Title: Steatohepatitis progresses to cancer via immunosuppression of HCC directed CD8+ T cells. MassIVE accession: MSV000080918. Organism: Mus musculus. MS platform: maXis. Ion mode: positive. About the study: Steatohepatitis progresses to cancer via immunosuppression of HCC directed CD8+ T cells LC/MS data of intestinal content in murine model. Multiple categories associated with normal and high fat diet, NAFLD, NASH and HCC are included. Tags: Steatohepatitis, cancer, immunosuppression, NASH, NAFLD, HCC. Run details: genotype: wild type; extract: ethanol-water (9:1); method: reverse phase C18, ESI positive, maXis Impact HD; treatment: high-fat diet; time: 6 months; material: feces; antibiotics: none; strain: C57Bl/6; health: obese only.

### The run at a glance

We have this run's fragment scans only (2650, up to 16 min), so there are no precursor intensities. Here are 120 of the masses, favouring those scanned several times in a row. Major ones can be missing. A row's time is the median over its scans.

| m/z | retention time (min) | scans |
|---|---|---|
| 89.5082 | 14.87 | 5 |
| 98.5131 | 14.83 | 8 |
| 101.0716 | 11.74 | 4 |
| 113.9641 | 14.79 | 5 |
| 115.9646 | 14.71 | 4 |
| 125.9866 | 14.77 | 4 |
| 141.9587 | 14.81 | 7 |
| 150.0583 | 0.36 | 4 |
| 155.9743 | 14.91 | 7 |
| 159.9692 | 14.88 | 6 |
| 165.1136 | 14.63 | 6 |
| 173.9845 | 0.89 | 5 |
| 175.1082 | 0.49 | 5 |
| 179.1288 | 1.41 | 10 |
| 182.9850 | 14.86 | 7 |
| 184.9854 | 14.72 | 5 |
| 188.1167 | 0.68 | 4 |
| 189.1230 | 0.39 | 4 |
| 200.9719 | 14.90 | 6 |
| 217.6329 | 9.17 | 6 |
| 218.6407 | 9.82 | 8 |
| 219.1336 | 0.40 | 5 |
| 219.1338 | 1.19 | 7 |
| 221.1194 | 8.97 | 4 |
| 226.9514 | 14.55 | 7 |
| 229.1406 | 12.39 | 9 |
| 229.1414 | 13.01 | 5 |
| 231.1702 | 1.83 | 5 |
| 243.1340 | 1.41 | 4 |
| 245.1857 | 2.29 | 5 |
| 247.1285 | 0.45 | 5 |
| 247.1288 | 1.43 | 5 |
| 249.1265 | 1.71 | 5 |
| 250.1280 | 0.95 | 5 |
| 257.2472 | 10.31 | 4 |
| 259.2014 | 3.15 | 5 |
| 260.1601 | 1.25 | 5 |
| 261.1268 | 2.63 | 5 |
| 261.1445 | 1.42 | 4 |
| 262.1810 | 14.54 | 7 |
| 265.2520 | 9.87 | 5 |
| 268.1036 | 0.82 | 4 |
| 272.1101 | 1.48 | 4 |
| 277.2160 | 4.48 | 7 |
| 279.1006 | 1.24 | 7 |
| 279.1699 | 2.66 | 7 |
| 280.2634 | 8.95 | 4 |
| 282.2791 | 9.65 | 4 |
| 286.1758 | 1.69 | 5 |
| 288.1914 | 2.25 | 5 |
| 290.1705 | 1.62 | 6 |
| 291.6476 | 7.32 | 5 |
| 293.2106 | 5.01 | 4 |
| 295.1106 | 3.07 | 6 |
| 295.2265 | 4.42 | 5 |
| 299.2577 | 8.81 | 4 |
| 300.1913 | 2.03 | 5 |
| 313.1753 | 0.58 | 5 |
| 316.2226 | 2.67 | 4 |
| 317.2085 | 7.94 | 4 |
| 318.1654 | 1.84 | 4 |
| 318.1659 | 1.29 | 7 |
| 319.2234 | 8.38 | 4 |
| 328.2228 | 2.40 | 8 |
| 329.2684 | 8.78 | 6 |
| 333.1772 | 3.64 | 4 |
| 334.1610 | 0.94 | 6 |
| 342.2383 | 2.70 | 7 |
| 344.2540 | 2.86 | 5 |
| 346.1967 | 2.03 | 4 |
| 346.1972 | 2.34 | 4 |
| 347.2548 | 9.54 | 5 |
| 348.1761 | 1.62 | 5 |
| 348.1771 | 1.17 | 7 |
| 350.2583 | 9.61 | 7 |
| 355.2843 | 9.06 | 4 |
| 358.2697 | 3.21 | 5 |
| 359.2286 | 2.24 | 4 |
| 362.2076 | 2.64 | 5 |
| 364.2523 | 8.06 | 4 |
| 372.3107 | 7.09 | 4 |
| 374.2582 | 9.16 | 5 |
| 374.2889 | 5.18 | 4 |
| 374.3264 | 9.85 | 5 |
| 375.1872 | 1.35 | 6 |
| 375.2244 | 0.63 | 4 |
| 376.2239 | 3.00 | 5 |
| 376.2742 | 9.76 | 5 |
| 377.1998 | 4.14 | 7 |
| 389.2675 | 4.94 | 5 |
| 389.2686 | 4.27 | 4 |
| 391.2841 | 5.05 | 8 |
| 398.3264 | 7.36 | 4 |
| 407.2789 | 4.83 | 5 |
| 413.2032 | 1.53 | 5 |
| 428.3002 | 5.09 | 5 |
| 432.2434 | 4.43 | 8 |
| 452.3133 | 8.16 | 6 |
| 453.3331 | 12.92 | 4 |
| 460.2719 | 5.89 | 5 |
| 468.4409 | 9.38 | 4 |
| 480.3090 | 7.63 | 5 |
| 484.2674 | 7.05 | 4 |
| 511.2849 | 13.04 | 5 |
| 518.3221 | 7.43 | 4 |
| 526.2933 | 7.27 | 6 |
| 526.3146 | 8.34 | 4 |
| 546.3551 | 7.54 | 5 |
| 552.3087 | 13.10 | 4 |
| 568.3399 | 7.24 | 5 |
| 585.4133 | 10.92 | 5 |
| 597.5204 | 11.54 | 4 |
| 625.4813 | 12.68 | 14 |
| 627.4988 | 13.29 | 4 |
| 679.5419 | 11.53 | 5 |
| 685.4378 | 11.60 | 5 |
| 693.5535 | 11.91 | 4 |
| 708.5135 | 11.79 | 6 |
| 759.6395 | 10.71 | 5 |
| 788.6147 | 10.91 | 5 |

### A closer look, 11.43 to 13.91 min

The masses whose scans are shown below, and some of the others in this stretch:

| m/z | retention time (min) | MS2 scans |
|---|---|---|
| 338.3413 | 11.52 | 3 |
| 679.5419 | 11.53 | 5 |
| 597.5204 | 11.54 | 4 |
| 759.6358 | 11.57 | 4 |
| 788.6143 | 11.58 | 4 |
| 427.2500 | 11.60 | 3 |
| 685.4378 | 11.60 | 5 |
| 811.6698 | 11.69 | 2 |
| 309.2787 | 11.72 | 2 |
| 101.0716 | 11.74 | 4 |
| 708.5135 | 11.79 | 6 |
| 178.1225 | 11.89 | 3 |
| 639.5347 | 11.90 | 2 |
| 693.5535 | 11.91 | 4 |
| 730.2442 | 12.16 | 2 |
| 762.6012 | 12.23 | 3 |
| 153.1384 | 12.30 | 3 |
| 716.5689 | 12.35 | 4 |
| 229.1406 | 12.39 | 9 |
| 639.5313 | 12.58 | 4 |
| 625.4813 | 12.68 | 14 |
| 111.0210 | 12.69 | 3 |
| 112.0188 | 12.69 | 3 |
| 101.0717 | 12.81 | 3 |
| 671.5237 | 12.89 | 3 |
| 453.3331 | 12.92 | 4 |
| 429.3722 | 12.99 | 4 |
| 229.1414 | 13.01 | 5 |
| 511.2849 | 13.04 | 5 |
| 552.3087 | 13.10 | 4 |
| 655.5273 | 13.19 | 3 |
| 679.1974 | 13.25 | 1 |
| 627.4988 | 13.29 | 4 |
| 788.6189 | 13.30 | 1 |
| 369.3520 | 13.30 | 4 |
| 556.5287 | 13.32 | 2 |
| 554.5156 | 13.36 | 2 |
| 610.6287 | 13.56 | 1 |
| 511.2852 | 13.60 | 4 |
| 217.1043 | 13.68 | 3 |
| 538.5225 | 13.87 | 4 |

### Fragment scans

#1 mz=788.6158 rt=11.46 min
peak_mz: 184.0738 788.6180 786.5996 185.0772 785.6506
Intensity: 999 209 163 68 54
[M+H]+ of PC 36:1, C44H86NO8P (rule-based lipid annotation).
Assigned peaks: 184.0738 = C5H15NO4P+; 788.6180 = precursor

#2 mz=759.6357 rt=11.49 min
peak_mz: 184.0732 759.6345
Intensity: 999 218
sphingomyelin; SM 38:1;O2; C43H87N2O6P; [M+H]+.
Assigned peaks: 184.0732 = C5H15NO4P+; 759.6345 = precursor

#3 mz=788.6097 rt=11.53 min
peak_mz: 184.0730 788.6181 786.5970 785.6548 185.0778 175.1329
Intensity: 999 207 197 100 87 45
Best ion formula, uncertain: C44H85NO8P+. The selected precursor is its M+2 isotope peak. (p = 0.52)

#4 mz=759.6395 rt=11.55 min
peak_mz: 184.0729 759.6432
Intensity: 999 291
[M+H]+ of SM 38:1;O2, C43H87N2O6P (rule-based lipid annotation).
Assigned peaks: 184.0729 = C5H15NO4P+; 759.6432 = precursor

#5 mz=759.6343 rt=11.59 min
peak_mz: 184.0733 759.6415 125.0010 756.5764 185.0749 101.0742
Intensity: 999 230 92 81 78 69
[M+H]+ of SM 38:1;O2, C43H87N2O6P (rule-based lipid annotation).
Assigned peaks: 125.0010 = C2H6O4P+; 184.0733 = C5H15NO4P+; 759.6415 = precursor

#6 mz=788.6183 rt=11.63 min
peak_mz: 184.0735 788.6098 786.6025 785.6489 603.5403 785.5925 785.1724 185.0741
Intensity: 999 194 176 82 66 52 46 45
PC 36:1, C44H86NO8P, [M+H]+; phosphatidylcholine by its class-specific fragments. Sum composition; the individual chains are not resolved.
Assigned peaks: 184.0735 = C5H15NO4P+; 788.6098 = precursor

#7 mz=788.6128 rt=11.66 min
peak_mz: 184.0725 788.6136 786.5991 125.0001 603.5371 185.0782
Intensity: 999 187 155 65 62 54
PC 36:1, C44H86NO8P, [M+H]+; phosphatidylcholine by its class-specific fragments. Only the total of carbons and double bonds is known.
Assigned peaks: 125.0001 = C2H6O4P+; 603.5371 = C39H71O4+; 788.6136 = precursor

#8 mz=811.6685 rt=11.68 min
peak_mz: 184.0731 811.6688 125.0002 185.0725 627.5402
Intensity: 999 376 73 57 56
sphingomyelin; SM 42:3;O2; C47H91N2O6P; [M+H]+.
Assigned peaks: 125.0002 = C2H6O4P+; 184.0731 = C5H15NO4P+; 811.6688 = precursor

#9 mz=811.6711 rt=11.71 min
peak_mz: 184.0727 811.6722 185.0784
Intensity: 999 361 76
[M+H]+ of SM 42:3;O2, C47H91N2O6P (rule-based lipid annotation).
Assigned peaks: 184.0727 = C5H15NO4P+; 811.6722 = precursor

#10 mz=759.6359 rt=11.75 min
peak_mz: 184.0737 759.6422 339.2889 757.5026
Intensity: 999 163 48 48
sphingomyelin; SM 38:1;O2; C43H87N2O6P; [M+H]+.
Assigned peaks: 184.0737 = C5H15NO4P+; 339.2889 = C21H39O3+; 759.6422 = precursor

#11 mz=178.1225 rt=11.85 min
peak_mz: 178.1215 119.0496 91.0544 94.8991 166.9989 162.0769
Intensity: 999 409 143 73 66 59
The ion is C11H16NO+. (p = 1.00).
Assigned peaks: 91.0544 = C7H7+ (C4H9NO lost); 119.0496 = C8H7O+ (C3H9N lost); 178.1215 = precursor

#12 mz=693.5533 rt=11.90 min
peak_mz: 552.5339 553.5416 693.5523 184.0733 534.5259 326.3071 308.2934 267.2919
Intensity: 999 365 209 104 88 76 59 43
The ion is C37H78N2O7P+. (p = 0.92). Likely class: Organic phosphoric acids and derivatives.
Assigned peaks: 184.0733 = C5H15NO4P+; 326.3071 = C20H40NO2+; 534.5259 = C35H68NO2+; 552.5339 = C35H70NO3+ (C2H8NO4P lost); 693.5523 = precursor

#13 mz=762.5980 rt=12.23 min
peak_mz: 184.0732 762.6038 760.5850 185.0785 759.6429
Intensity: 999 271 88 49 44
Level 3: PC 34:0 | C42H84NO8P | [M+H]+.
Assigned peaks: 184.0732 = C5H15NO4P+; 762.6038 = precursor

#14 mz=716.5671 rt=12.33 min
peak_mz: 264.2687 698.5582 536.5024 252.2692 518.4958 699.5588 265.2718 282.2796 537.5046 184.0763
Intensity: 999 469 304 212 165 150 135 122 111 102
C40H78NO9+; most likely C40H77NO9 as [M+H]+. No structure assigned. (p = 0.98). Likely class: Sphingolipids.
Assigned peaks: 184.0763 = C12H10NO+; 252.2692 = C17H34N+; 264.2687 = C18H34N+; 282.2796 = C18H36NO+; 518.4958 = C34H64NO2+ (C6H14O7 lost); 536.5024 = C34H66NO3+ (C6H12O6 lost); 698.5582 = C40H76NO8+ (H2O lost)

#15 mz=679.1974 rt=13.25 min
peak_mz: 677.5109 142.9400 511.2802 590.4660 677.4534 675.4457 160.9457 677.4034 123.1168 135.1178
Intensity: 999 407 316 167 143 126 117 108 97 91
Small ions: 135.1178 C10H15+, 123.1168 C9H15+. No formula scored well. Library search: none.

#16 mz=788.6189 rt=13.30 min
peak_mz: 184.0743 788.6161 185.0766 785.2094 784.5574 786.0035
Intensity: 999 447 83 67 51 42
phosphatidylcholine; PC 36:1; C44H86NO8P; [M+H]+.
Assigned peaks: 184.0743 = C5H15NO4P+; 788.6161 = precursor

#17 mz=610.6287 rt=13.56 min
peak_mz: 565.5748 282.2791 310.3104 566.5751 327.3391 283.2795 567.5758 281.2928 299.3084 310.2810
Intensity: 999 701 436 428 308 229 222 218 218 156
No formula scored well. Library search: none.

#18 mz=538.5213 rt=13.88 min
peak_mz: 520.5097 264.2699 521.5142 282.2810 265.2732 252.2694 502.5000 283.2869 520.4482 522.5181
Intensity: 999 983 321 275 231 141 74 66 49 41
[M+H]+ of Cer 18:1;O2/16:0, C34H67NO3 (rule-based lipid annotation).
Assigned peaks: 252.2694 = C17H34N+; 264.2699 = C18H34N+; 282.2810 = C18H36NO+; 502.5000 = C34H64NO+ (2 H2O lost); 520.5097 = C34H66NO2+ (H2O lost)

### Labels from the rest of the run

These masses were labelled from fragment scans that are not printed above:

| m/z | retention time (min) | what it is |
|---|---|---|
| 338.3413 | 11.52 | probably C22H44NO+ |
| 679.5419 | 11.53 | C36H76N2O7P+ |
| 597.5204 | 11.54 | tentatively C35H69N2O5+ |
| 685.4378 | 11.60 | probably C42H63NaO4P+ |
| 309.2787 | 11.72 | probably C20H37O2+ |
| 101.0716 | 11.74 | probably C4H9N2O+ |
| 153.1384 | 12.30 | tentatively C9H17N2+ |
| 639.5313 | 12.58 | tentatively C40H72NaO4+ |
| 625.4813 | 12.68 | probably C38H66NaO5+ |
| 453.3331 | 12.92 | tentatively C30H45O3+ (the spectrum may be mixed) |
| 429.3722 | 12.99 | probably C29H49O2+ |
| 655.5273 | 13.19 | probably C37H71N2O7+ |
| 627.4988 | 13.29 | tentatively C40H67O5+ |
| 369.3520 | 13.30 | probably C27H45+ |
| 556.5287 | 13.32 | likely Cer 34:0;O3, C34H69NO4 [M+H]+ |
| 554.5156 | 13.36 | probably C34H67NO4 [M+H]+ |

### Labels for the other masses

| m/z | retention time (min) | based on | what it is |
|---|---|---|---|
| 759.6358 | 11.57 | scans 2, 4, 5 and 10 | SM 38:1;O2, C43H87N2O6P [M+H]+ |
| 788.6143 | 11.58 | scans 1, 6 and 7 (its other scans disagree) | PC 36:1, C44H86NO8P [M+H]+ |
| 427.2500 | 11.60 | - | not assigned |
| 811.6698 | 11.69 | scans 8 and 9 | SM 42:3;O2, C47H91N2O6P [M+H]+ |
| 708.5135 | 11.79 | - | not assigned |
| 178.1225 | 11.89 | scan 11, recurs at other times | C11H16NO+ (perhaps background, or a peak's tail) |
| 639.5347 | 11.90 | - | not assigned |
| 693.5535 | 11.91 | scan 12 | C37H78N2O7P+ |
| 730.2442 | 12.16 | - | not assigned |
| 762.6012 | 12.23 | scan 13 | PC 34:0, C42H84NO8P [M+H]+ |
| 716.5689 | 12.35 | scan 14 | probably C40H77NO9 [M+H]+ |
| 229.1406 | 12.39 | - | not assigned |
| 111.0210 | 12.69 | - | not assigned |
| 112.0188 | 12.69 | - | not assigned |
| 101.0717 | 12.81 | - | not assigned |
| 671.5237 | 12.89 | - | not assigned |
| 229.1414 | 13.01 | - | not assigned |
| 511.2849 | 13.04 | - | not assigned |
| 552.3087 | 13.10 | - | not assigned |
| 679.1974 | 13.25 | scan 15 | not assigned |
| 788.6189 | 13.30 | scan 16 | PC 36:1, C44H86NO8P [M+H]+ |
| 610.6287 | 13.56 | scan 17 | not assigned |
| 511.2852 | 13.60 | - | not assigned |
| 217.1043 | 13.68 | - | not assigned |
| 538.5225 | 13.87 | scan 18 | Cer 18:1;O2/16:0, C34H67NO3 [M+H]+ |